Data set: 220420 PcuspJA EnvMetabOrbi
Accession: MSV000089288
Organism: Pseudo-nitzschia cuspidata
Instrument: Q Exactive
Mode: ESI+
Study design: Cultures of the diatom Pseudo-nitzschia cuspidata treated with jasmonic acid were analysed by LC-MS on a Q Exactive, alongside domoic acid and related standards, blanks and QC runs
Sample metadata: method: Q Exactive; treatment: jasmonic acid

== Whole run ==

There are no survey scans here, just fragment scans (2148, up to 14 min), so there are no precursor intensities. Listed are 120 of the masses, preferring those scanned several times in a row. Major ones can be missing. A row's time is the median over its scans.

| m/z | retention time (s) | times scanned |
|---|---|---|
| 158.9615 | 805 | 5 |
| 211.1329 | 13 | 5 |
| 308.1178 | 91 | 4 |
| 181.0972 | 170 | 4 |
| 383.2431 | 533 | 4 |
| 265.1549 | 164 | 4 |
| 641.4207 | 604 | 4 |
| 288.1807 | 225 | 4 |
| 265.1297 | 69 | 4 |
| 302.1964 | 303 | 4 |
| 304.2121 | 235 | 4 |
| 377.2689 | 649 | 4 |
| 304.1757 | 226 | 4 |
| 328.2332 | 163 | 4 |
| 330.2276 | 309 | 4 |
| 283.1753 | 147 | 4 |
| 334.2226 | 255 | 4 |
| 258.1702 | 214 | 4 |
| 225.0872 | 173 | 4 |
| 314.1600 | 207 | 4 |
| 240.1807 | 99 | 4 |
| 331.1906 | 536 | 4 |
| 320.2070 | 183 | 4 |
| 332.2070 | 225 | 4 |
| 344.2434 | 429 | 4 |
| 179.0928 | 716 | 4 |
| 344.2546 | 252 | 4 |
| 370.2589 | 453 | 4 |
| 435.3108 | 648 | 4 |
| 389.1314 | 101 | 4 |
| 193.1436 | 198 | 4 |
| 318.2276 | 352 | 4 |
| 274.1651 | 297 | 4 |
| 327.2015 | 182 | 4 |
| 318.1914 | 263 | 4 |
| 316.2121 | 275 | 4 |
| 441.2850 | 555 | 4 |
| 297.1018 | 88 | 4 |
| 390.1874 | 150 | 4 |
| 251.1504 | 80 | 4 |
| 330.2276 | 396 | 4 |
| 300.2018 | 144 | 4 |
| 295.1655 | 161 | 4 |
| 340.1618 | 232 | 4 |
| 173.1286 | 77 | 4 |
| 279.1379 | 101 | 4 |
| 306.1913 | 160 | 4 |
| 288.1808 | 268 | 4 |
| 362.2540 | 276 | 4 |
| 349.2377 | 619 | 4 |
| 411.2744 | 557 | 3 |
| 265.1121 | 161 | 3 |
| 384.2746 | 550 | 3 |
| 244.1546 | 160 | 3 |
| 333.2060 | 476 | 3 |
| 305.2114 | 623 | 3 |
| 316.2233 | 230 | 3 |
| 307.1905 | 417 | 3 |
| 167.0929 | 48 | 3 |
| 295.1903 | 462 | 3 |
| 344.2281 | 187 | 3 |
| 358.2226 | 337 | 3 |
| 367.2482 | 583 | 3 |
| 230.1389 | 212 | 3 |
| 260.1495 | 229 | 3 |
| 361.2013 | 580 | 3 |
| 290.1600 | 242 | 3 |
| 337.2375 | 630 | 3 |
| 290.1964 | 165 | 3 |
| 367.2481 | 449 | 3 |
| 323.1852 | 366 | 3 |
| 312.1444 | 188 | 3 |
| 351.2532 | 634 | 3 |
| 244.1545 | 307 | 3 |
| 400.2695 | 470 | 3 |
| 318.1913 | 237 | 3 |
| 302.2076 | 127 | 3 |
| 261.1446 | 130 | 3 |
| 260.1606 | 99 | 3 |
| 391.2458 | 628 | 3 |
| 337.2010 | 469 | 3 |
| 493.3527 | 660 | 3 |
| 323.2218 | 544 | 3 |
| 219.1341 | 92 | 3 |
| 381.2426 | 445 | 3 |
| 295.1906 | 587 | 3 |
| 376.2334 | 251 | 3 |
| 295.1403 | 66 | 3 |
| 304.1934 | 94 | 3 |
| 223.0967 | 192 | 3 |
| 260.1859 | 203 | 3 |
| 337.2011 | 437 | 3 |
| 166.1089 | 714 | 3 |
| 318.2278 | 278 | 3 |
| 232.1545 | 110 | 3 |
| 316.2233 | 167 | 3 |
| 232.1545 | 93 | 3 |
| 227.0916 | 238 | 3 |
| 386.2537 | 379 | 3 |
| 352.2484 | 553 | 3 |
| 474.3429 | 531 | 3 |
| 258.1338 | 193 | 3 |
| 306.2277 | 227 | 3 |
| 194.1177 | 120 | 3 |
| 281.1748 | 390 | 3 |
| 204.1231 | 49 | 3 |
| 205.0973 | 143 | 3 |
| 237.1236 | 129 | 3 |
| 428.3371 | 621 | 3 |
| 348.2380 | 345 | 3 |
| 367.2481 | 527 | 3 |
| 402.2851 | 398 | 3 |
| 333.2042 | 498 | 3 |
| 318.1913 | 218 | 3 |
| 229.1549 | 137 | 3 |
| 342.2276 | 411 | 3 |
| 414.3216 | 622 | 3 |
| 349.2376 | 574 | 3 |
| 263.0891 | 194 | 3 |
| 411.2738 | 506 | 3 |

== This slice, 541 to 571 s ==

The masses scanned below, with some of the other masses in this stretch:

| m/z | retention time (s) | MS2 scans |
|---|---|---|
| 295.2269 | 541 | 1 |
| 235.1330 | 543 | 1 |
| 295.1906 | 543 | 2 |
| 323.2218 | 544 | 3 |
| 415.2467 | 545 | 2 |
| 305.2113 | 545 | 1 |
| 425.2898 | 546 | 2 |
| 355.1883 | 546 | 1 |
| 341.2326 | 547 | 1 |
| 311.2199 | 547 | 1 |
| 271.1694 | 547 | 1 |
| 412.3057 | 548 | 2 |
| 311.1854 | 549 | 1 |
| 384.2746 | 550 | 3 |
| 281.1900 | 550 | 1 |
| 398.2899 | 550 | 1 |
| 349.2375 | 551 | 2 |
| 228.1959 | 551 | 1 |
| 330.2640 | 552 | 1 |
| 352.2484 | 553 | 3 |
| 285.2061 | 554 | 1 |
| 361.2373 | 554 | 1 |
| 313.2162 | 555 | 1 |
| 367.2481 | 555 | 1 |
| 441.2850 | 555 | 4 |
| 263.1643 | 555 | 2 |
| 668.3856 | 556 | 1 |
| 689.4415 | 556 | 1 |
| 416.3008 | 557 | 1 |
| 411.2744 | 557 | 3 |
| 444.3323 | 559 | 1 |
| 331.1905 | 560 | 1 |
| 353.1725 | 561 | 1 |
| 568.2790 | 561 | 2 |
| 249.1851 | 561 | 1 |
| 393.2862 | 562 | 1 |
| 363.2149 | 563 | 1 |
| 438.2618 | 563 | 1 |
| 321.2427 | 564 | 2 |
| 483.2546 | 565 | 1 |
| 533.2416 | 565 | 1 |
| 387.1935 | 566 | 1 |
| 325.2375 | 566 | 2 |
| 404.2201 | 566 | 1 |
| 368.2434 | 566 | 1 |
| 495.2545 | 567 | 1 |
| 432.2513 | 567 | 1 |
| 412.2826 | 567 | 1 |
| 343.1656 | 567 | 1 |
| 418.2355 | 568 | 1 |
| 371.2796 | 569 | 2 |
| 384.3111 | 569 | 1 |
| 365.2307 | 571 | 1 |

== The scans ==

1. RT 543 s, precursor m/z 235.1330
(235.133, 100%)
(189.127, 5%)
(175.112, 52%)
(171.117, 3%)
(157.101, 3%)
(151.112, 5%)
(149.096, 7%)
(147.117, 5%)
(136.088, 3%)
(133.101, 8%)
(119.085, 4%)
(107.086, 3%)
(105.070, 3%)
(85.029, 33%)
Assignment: Best ion formula, uncertain: C14H19O3+. This spectrum alone may not be enough to confirm it.
Assigned peaks:
  85.029 C4H5O2+ (loss of C10H14O)
  105.070 C8H9+ (loss of C6H10O3)
  107.086 C8H11+ (loss of C6H8O3)
  119.085 C9H11+ (loss of C5H8O3)
  147.117 C11H15+ (loss of C3H4O3)
  149.096 C10H13O+ (loss of C4H6O2)
  151.112 C10H15O+ (loss of C4H4O2)
  157.101 C12H13+ (loss of C2H6O3)
  171.117 C13H15+ (loss of CH2O2 + H2O)
  175.112 C12H15O+ (loss of C2H4O2)
  189.127 C13H17O+ (loss of CH2O2)
  235.133 C14H19O3+ (precursor)

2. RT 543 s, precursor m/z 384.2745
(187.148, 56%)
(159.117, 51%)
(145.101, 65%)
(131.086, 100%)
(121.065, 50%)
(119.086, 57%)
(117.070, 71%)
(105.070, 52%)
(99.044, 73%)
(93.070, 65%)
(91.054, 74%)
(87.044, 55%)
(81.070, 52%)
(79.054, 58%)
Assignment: Ion formula C21H38NO5+; adduct and structure open.
Assigned peaks:
  79.054 C6H7+
  81.070 C6H9+
  87.044 C4H7O2+
  91.054 C7H7+
  93.070 C7H9+
  99.044 C5H7O2+
  105.070 C8H9+
  117.070 C9H9+
  119.086 C9H11+
  121.065 C8H9O+
  131.086 C10H11+
  145.101 C11H13+
  159.117 C12H15+
  187.148 C14H19+

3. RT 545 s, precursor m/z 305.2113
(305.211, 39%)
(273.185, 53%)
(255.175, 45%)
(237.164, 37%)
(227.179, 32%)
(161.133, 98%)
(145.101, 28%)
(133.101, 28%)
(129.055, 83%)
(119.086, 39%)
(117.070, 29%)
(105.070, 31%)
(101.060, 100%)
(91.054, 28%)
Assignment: Ion formula C19H29O3+; adduct and structure open.
Assigned peaks:
  91.054 C7H7+
  101.060 C5H9O2+
  105.070 C8H9+
  117.070 C9H9+ (loss of C10H20O3)
  119.086 C9H11+ (loss of C10H18O3)
  129.055 C6H9O3+ (loss of C13H20)
  145.101 C11H13+ (loss of C8H16O3)
  161.133 C12H17+ (loss of C7H12O3)
  227.179 C17H23+ (loss of C2H6O3)
  237.164 C18H21+
  255.175 C18H23O+
  273.185 C18H25O2+ (loss of CH4O)
  305.211 C19H29O3+ (precursor)

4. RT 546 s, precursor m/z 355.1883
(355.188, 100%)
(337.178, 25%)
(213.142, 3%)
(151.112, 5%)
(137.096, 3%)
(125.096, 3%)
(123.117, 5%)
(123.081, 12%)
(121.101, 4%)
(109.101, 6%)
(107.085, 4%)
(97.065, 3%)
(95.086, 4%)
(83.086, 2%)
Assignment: Likely formula C20H28O4 ([M+Na]+, ion C20H28NaO4+).
Assigned peaks:
  83.086 C6H11+
  95.086 C7H11+
  97.065 C6H9O+
  107.085 C8H11+
  109.101 C8H13+
  123.117 C9H15+
  125.096 C8H13O+
  151.112 C10H15O+
  337.178 C20H26NaO3+ (loss of H2O)
  355.188 C20H28NaO4+ (precursor)

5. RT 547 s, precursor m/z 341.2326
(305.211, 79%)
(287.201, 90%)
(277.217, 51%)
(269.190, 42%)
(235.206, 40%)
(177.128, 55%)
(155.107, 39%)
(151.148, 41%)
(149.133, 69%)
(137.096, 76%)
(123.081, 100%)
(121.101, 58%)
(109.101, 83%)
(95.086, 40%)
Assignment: Ion formula C19H33O5+; adduct and structure open.
Assigned peaks:
  95.086 C7H11+
  109.101 C8H13+
  149.133 C11H17+ (loss of C8H16O5)
  151.148 C11H19+ (loss of C8H14O5)
  155.107 C9H15O2+ (loss of C10H18O3)
  177.128 C12H17O+ (loss of C7H16O4)
  235.206 C16H27O+ (loss of C3H6O4)
  269.190 C19H25O+
  277.217 C18H29O2+ (loss of CH2O2 + H2O)
  287.201 C19H27O2+ (loss of 3 H2O)
  305.211 C19H29O3+ (loss of 2 H2O)

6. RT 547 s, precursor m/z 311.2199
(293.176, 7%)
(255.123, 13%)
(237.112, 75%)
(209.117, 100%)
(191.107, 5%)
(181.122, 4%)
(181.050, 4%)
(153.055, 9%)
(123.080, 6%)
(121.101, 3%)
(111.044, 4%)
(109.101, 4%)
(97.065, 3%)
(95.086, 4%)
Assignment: Low-mass fragments fit 153.055 C8H9O3+.

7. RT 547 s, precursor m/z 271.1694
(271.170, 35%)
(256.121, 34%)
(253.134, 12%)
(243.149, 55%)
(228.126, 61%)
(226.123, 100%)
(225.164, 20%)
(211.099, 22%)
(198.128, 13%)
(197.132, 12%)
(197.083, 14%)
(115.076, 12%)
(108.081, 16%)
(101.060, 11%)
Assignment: Best ion formula, uncertain: C18H23O2+. Some main peaks are unassigned, so the spectrum may be mixed.

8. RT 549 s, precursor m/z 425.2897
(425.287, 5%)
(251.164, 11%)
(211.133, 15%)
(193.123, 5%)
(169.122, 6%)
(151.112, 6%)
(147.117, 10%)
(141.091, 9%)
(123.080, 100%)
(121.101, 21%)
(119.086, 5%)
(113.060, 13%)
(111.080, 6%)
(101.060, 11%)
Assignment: Ion formula C24H41O6+; adduct and structure open.
Assigned peaks:
  101.060 C5H9O2+
  111.080 C7H11O+
  113.060 C6H9O2+
  119.086 C9H11+
  141.091 C8H13O2+
  147.117 C11H15+
  151.112 C10H15O+
  169.122 C10H17O2+
  193.123 C12H17O2+
  211.133 C12H19O3+
  251.164 C15H23O3+ (loss of C9H18O3)
  425.287 C24H41O6+ (precursor)

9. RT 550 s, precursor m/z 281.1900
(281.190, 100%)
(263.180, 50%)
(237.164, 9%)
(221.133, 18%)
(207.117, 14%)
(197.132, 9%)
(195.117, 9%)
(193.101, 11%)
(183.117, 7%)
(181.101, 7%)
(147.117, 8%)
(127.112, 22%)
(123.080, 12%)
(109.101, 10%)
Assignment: Ion formula C20H25O+; adduct and structure open.
Assigned peaks:
  109.101 C8H13+ (loss of C12H12O)
  127.112 C8H15O+ (loss of C12H10)
  147.117 C11H15+ (loss of C9H10O)
  181.101 C14H13+ (loss of C6H12O)
  183.117 C14H15+ (loss of C6H10O)
  193.101 C15H13+ (loss of C5H12O)
  195.117 C15H15+ (loss of C5H10O)
  197.132 C15H17+ (loss of C5H8O)
  207.117 C16H15+ (loss of C4H10O)
  221.133 C17H17+ (loss of C3H8O)
  237.164 C18H21+ (loss of C2H4O)
  263.180 C20H23+ (loss of H2O)
  281.190 C20H25O+ (precursor)

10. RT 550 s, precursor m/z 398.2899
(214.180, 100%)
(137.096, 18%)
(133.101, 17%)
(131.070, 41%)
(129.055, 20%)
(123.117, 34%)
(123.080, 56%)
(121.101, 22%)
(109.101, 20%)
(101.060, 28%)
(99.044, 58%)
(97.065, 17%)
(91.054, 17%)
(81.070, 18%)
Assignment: Ion formula C22H40NO5+; adduct and structure open.
Assigned peaks:
  81.070 C6H9+
  91.054 C7H7+
  97.065 C6H9O+
  99.044 C5H7O2+
  101.060 C5H9O2+
  109.101 C8H13+
  123.117 C9H15+
  129.055 C6H9O3+
  131.070 C6H11O3+
  214.180 C12H24NO2+ (loss of C10H16O3)

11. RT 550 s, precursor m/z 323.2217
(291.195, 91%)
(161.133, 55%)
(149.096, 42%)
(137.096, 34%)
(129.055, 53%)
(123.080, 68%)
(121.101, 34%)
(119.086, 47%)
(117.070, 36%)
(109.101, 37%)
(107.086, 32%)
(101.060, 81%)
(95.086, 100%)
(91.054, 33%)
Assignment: Ion formula C19H31O4+; adduct and structure open.
Assigned peaks:
  91.054 C7H7+
  95.086 C7H11+
  101.060 C5H9O2+
  107.086 C8H11+
  109.101 C8H13+
  117.070 C9H9+
  119.086 C9H11+
  129.055 C6H9O3+ (loss of C13H22O)
  149.096 C10H13O+ (loss of C9H18O3)
  161.133 C12H17+ (loss of C7H14O4)
  291.195 C18H27O3+ (loss of CH4O)

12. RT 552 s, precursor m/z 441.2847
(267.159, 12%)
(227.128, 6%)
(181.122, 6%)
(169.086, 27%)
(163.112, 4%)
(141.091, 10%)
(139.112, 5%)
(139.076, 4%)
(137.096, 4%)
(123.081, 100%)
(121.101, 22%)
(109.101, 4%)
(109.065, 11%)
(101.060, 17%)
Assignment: Likely formula C24H40O7 ([M+H]+, ion C24H41O7+).
Assigned peaks:
  101.060 C5H9O2+
  109.065 C7H9O+
  109.101 C8H13+
  139.076 C8H11O2+
  139.112 C9H15O+
  141.091 C8H13O2+
  169.086 C9H13O3+
  181.122 C11H17O2+
  227.128 C12H19O4+
  267.159 C15H23O4+ (loss of C9H18O3)

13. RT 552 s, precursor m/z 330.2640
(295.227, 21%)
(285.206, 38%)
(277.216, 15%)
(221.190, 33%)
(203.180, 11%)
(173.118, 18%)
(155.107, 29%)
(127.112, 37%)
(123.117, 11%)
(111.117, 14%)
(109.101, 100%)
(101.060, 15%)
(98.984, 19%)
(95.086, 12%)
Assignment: Likely formula C18H32O4 ([M+NH4]+, ion C18H36NO4+).
Assigned peaks:
  95.086 C7H11+
  101.060 C5H9O2+
  109.101 C8H13+
  111.117 C8H15+
  123.117 C9H15+
  127.112 C8H15O+
  155.107 C9H15O2+ (loss of C9H21NO2)
  173.118 C9H17O3+ (loss of C9H19NO)
  203.180 C15H23+
  221.190 C15H25O+
  277.216 C18H29O2+ (loss of 2 H2O + NH3)
  285.206 C16H29O4+ (loss of C2H7N)
  295.227 C18H31O3+ (loss of H2O + NH3)

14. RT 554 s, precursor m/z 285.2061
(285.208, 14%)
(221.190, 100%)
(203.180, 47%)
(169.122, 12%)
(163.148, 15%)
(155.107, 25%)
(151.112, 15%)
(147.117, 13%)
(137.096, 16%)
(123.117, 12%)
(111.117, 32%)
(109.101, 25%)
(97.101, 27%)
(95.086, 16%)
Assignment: Ion formula C16H29O4+; adduct and structure open.
Assigned peaks:
  95.086 C7H11+ (loss of C9H18O4)
  97.101 C7H13+ (loss of C9H16O4)
  109.101 C8H13+ (loss of C8H16O4)
  111.117 C8H15+ (loss of C8H14O4)
  123.117 C9H15+ (loss of C7H14O4)
  147.117 C11H15+
  151.112 C10H15O+ (loss of C6H14O3)
  155.107 C9H15O2+ (loss of C7H14O2)
  163.148 C12H19+ (loss of C4H10O4)
  169.122 C10H17O2+ (loss of C6H12O2)
  203.180 C15H23+
  221.190 C15H25O+ (loss of CH2O2 + H2O)
  285.208 C16H29O4+ (precursor)

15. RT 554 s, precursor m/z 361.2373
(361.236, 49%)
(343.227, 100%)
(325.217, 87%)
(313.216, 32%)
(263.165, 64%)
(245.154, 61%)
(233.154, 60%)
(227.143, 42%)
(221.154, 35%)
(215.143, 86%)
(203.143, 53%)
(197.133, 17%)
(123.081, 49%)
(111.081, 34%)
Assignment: Ion formula C22H33O4+; adduct and structure open.
Assigned peaks:
  111.081 C7H11O+
  197.133 C15H17+ (loss of C7H16O4)
  203.143 C14H19O+ (loss of C8H14O3)
  215.143 C15H19O+ (loss of C7H14O3)
  221.154 C14H21O2+ (loss of C8H12O2)
  227.143 C16H19O+ (loss of C6H14O3)
  233.154 C15H21O2+ (loss of C7H12O2)
  245.154 C16H21O2+ (loss of C6H12O2)
  263.165 C16H23O3+ (loss of C6H10O)
  313.216 C21H29O2+ (loss of CH4O2)
  325.217 C22H29O2+ (loss of 2 H2O)
  343.227 C22H31O3+ (loss of H2O)
  361.236 C22H33O4+ (precursor)

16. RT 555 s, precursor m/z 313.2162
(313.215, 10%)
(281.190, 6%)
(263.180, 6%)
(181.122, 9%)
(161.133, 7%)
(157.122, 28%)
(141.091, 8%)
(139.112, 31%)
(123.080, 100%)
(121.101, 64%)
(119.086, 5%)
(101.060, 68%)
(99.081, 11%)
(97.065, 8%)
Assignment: Ion formula C21H29O2+; adduct and structure open.
Assigned peaks:
  97.065 C6H9O+
  99.081 C6H11O+
  101.060 C5H9O2+
  119.086 C9H11+ (loss of C12H18O2)
  139.112 C9H15O+ (loss of C12H14O)
  141.091 C8H13O2+ (loss of C13H16)
  157.122 C9H17O2+ (loss of C12H12)
  161.133 C12H17+ (loss of C9H12O2)
  181.122 C11H17O2+ (loss of C10H12)
  263.180 C20H23+
  281.190 C20H25O+ (loss of CH4O)
  313.215 C21H29O2+ (precursor)

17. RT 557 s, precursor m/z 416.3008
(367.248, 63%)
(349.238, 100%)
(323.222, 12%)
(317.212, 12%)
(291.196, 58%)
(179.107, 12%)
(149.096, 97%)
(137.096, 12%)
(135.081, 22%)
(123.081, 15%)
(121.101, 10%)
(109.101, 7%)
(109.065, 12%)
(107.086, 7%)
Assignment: Likely formula C22H38O6 ([M+NH4]+, ion C22H42NO6+).
Assigned peaks:
  107.086 C8H11+
  109.065 C7H9O+
  109.101 C8H13+
  135.081 C9H11O+
  149.096 C10H13O+
  179.107 C11H15O2+
  317.212 C20H29O3+
  323.222 C19H31O4+
  349.238 C21H33O4+
  367.248 C21H35O5+

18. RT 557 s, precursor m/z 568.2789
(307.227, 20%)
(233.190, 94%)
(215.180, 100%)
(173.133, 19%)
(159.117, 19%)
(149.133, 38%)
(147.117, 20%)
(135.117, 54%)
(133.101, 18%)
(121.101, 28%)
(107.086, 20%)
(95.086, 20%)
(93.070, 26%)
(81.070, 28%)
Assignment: Tentatively the lipid SQMG 16:3 (C25H42O11S, [M+NH4]+).
Assigned peaks:
  81.070 C6H9+
  93.070 C7H9+
  95.086 C7H11+
  107.086 C8H11+
  135.117 C10H15+
  147.117 C11H15+
  149.133 C11H17+
  159.117 C12H15+
  173.133 C13H17+
  215.180 C16H23+
  233.190 C16H25O+
  307.227 C19H31O3+

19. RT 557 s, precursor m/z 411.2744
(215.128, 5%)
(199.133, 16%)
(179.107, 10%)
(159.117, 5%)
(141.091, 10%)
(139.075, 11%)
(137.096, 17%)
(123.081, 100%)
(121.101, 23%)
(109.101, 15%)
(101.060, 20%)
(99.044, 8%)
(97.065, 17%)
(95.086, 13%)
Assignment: Best ion formula, uncertain: C23H39O6+.
Assigned peaks:
  95.086 C7H11+
  97.065 C6H9O+
  99.044 C5H7O2+
  101.060 C5H9O2+
  109.101 C8H13+
  139.075 C8H11O2+
  141.091 C8H13O2+
  159.117 C12H15+
  179.107 C11H15O2+
  199.133 C11H19O3+
  215.128 C11H19O4+ (loss of C12H20O2)

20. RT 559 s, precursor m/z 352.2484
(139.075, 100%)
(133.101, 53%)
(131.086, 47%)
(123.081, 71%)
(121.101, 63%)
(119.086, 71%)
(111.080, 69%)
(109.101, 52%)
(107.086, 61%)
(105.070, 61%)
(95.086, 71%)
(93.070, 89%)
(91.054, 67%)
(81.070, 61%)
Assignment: Likely formula C20H30O4 ([M+NH4]+, ion C20H34NO4+).
Assigned peaks:
  81.070 C6H9+
  91.054 C7H7+
  93.070 C7H9+
  95.086 C7H11+
  105.070 C8H9+
  107.086 C8H11+
  109.101 C8H13+
  111.080 C7H11O+
  119.086 C9H11+
  131.086 C10H11+
  139.075 C8H11O2+

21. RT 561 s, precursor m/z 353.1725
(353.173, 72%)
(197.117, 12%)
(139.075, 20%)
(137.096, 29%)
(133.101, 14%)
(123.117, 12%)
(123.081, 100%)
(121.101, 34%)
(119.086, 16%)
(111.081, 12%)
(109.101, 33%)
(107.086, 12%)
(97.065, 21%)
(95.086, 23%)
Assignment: Ion formula C20H26NaO4+; adduct and structure open. This ion alone may not settle the call.
Assigned peaks:
  95.086 C7H11+
  97.065 C6H9O+
  107.086 C8H11+
  109.101 C8H13+
  111.081 C7H11O+
  119.086 C9H11+
  123.117 C9H15+
  139.075 C8H11O2+
  197.117 C11H17O3+ (loss of C9H9NaO)
  353.173 C20H26NaO4+ (precursor)

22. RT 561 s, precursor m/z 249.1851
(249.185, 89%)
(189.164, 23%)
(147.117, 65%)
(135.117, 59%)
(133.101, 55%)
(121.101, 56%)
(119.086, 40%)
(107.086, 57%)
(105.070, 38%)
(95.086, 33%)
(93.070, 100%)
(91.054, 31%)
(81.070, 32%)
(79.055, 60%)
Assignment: Ion formula C16H25O2+; adduct and structure open.
Assigned peaks:
  79.055 C6H7+ (loss of C10H18O2)
  81.070 C6H9+ (loss of C10H16O2)
  91.054 C7H7+ (loss of C9H18O2)
  93.070 C7H9+ (loss of C9H16O2)
  95.086 C7H11+ (loss of C9H14O2)
  105.070 C8H9+ (loss of C8H16O2)
  107.086 C8H11+ (loss of C8H14O2)
  119.086 C9H11+ (loss of C7H14O2)
  135.117 C10H15+ (loss of C6H10O2)
  147.117 C11H15+ (loss of C5H10O2)
  189.164 C14H21+ (loss of C2H4O2)
  249.185 C16H25O2+ (precursor)

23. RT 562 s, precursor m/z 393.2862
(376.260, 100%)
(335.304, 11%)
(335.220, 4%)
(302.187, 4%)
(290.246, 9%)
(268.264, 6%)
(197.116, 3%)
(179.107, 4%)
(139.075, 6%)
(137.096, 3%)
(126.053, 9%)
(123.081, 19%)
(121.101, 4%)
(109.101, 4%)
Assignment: Best formula C21H36N4O3 as [M+H]+; not identified further.
Assigned peaks:
  109.101 C8H13+
  139.075 C8H11O2+
  268.264 C17H34NO+ (loss of C4H3N3O2)
  376.260 C21H34N3O3+ (loss of NH3)

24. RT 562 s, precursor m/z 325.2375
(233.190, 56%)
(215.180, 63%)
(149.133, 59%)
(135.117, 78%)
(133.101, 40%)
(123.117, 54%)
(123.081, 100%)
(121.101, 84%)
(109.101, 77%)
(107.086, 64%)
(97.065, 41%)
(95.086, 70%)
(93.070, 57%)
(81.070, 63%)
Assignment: Ion formula C19H33O4+; adduct and structure open.
Assigned peaks:
  81.070 C6H9+
  93.070 C7H9+
  95.086 C7H11+
  97.065 C6H9O+
  107.086 C8H11+
  109.101 C8H13+
  123.117 C9H15+
  135.117 C10H15+ (loss of C9H18O4)
  149.133 C11H17+ (loss of C8H16O4)
  215.180 C16H23+
  233.190 C16H25O+ (loss of C3H8O3)

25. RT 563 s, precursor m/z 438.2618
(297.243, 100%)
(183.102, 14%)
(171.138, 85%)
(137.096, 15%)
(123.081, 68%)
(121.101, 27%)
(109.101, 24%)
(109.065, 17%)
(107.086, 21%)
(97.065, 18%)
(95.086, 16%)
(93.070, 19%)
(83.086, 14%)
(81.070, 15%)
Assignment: Lipid: LPE 15:1 (C20H40NO7P, [M+H]+).
Assigned peaks:
  81.070 C6H9+
  83.086 C6H11+
  93.070 C7H9+
  95.086 C7H11+
  97.065 C6H9O+
  107.086 C8H11+
  109.065 C7H9O+
  109.101 C8H13+
  171.138 C10H19O2+
  183.102 C10H15O3+
  297.243 C18H33O3+ (loss of C2H8NO4P)

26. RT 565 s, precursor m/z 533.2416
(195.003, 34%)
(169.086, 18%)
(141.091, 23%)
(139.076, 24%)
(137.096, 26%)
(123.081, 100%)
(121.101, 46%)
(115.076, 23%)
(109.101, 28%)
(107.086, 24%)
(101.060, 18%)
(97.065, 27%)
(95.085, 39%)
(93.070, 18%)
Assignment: Comes out with scan 18, and the two masses fit one molecule, C25H42O11S, as [M+NH4]+ there and [M+H-H2O]+ here. Going by this scan only: Ranked ion formulas (unconfirmed): C23H35F2N4O8+ 0.79; C25H41O10S+ 0.15. If right, neutral C23H34F2N4O8, [M+H]+. If C23H35F2N4O8+: assigned ions: 141.091 C8H13O2+, 139.076 C8H11O2+, 115.076 C6H11O2+, 109.101 C8H13+, 107.086 C8H11+, 101.060 C5H9O2+, 97.065 C6H9O+, 95.085 C7H11+, 93.070 C7H9+.

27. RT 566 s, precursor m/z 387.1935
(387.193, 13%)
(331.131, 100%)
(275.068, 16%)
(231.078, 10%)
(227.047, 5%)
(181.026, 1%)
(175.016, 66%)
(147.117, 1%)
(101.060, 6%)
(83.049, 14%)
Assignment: Ion formula C21H32KO4+; adduct and structure open. This ion alone may not settle the call.
Assigned peaks:
  83.049 C5H7O+
  101.060 C5H9O2+
  175.016 C8H8KO2+
  227.047 C12H12KO2+ (loss of C9H20O2)
  231.078 C12H16KO2+ (loss of C9H16O2)
  275.068 C13H16KO4+ (loss of C8H16)
  331.131 C17H24KO4+ (loss of C4H8)
  387.193 C21H32KO4+ (precursor)

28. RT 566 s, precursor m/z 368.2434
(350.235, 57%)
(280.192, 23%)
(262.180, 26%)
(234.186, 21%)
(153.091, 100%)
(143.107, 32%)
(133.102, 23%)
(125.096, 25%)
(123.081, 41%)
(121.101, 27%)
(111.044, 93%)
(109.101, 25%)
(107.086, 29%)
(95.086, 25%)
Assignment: Ion formula C20H34NO5+; adduct and structure open.
Assigned peaks:
  95.086 C7H11+
  107.086 C8H11+
  109.101 C8H13+
  111.044 C6H7O2+
  125.096 C8H13O+
  143.107 C8H15O2+
  153.091 C9H13O2+
  234.186 C15H24NO+ (loss of C5H10O4)
  262.180 C16H24NO2+ (loss of C4H10O3)
  280.192 C16H26NO3+ (loss of C4H8O2)

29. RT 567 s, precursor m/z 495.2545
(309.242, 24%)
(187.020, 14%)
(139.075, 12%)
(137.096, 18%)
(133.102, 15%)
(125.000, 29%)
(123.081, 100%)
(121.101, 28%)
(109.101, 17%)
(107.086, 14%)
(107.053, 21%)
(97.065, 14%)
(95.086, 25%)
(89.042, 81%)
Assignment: Low-mass fragments fit 109.101 C8H13+, 107.086 C8H11+, 97.065 C6H9O+, 95.086 C7H11+.

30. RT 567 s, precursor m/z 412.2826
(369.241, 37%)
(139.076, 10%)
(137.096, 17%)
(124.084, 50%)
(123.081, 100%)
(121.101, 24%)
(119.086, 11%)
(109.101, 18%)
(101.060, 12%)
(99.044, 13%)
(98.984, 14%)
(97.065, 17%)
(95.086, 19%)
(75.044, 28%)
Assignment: Low-mass fragments fit 139.076 C8H11O2+, 119.086 C9H11+, 109.101 C8H13+, 101.060 C5H9O2+, 99.044 C5H7O2+, 97.065 C6H9O+, 95.086 C7H11+, 75.044 C3H7O2+.

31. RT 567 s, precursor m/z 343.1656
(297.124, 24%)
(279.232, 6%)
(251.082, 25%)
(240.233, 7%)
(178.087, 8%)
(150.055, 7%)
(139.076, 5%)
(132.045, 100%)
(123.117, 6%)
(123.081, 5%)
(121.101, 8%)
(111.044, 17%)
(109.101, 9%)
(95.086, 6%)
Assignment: Likely formula C19H22N2O4 ([M+H]+, ion C19H23N2O4+). Likely class: Benzene and substituted derivatives.
Assigned peaks:
  95.086 C7H11+
  109.101 C8H13+
  111.044 C6H7O2+
  123.117 C9H15+
  132.045 C8H6NO+
  139.076 C8H11O2+
  150.055 C8H8NO2+ (loss of C11H15NO2)
  178.087 C10H12NO2+ (loss of C9H11NO2)
  297.124 C17H17N2O3+ (loss of C2H6O)
Chance of each structure for C19H22N2O4 [M+H]+:
  CCOC(=O)Nc1ccccc1Cc1ccccc1NC(=O)OCC 0.09
  CCOC(=O)Nc1ccc(Cc2ccc(NC(=O)OCC)cc2)cc1 0.07
  other 0.84

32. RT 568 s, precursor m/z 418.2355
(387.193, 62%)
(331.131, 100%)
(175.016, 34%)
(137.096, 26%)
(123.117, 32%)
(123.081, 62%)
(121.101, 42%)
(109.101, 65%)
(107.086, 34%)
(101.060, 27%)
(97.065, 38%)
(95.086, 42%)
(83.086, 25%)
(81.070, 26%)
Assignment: Ranked ion formulas (unconfirmed): C20H37NO6P+ 0.69. If right, neutral C20H36NO6P, [M+H]+. If C20H37NO6P+: assigned product ions: 387.193 C19H32O6P+, 331.131 C15H24O6P+, 175.016 C6H8O4P+, 123.117 C9H15+, 109.101 C8H13+, 107.086 C8H11+, 101.060 C5H9O2+, 97.065 C6H9O+, 95.086 C7H11+, 83.086 C6H11+, 81.070 C6H9+. Mass differences fit CH5N to 387.193.

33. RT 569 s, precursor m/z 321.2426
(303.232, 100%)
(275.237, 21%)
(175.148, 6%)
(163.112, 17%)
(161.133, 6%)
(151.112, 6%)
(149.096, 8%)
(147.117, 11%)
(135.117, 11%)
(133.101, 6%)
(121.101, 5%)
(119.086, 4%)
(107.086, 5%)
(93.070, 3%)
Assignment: [M+H]+ of C20H32O3; a weak lead is 12,15-Epoxy-13,14-dimethyloctadeca-12,14,16-trienoic acid, CC=Cc1oc(CCCCCCCCCCC(=O)O)c(C)c1C or something close to it.
Assigned peaks:
  107.086 C8H11+
  119.086 C9H11+
  135.117 C10H15+ (loss of C10H18O3)
  147.117 C11H15+ (loss of C9H18O3)
  149.096 C10H13O+ (loss of C10H20O2)
  151.112 C10H15O+ (loss of C10H18O2)
  161.133 C12H17+ (loss of C8H16O3)
  163.112 C11H15O+ (loss of C9H18O2)
  175.148 C13H19+ (loss of C7H14O3)
  275.237 C19H31O+ (loss of CH2O2)
  303.232 C20H31O2+ (loss of H2O)

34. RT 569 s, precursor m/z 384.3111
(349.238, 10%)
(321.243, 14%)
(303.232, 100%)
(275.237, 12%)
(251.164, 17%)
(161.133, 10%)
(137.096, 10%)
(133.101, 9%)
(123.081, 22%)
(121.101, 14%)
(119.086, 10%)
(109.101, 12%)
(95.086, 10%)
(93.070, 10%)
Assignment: Likely formula C22H38O4 ([M+NH4]+, ion C22H42NO4+).
Assigned peaks:
  93.070 C7H9+
  95.086 C7H11+
  109.101 C8H13+
  119.086 C9H11+
  161.133 C12H17+
  275.237 C19H31O+
  303.232 C20H31O2+
  321.243 C20H33O3+

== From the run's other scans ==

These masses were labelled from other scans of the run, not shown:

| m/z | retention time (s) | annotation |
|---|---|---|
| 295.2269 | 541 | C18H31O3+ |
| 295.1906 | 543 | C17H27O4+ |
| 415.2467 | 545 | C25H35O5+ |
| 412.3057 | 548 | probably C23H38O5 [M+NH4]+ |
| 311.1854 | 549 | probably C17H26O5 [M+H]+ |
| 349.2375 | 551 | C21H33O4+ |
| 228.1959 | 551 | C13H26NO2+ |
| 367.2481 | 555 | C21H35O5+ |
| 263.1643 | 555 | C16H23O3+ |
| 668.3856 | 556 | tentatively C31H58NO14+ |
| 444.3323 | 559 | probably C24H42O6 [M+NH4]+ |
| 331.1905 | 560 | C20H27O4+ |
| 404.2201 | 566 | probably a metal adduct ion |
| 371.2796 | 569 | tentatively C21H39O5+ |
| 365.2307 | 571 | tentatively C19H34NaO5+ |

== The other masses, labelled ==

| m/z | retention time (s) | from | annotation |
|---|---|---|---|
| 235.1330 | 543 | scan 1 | tentatively C14H19O3+ |
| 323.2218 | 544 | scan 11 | C19H31O4+ |
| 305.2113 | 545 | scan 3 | C19H29O3+ |
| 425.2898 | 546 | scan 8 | C24H41O6+ |
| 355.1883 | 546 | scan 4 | probably C20H28O4 [M+Na]+ |
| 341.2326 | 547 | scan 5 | C19H33O5+ |
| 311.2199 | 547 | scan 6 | unknown |
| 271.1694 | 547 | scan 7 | tentatively C18H23O2+ (the spectrum may be mixed) |
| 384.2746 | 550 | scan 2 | C21H38NO5+ |
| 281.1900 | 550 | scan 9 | C20H25O+ |
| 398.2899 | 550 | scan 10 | C22H40NO5+ |
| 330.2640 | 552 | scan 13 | probably C18H32O4 [M+NH4]+ |
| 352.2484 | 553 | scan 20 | probably C20H30O4 [M+NH4]+ |
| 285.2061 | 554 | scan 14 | C16H29O4+ |
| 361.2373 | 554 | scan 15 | C22H33O4+ |
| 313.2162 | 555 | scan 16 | C21H29O2+ |
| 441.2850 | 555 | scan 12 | probably C24H40O7 [M+H]+ |
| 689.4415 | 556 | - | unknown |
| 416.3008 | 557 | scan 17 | probably C22H38O6 [M+NH4]+ |
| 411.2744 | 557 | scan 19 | tentatively C23H39O6+ |
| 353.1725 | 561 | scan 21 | probably C20H26NaO4+ |
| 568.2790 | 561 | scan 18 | tentatively SQMG 16:3, C25H42O11S [M+NH4]+ |
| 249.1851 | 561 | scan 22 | C16H25O2+ |
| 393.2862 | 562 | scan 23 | probably C21H36N4O3 [M+H]+ |
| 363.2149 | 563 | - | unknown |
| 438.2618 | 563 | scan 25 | LPE 15:1, C20H40NO7P [M+H]+ |
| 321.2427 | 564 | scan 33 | tentatively 12,15-Epoxy-13,14-dimethyloctadeca-12,14,16-trienoic acid or an isomer, C20H32O3 [M+H]+ |
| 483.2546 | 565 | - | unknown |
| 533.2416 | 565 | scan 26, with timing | probably [M+H-H2O]+ of the molecule that gives 568.2790 (tentatively SQMG 16:3) |
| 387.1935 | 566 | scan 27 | probably C21H32KO4+ |
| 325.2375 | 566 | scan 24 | C19H33O4+ |
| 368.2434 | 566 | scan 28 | C20H34NO5+ |
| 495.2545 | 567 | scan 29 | unknown |
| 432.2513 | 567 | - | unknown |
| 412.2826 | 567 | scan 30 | unknown |
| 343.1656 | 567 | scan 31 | probably C19H22N2O4 [M+H]+ |
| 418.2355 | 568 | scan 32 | unknown |
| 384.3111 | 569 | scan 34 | probably C22H38O4 [M+NH4]+ |

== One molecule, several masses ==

- At 561 s, 2 masses probably come from one molecule, tentatively SQMG 16:3 (C25H42O11S): 568.2790 [M+NH4]+ and 533.2416 [M+H-H2O]+.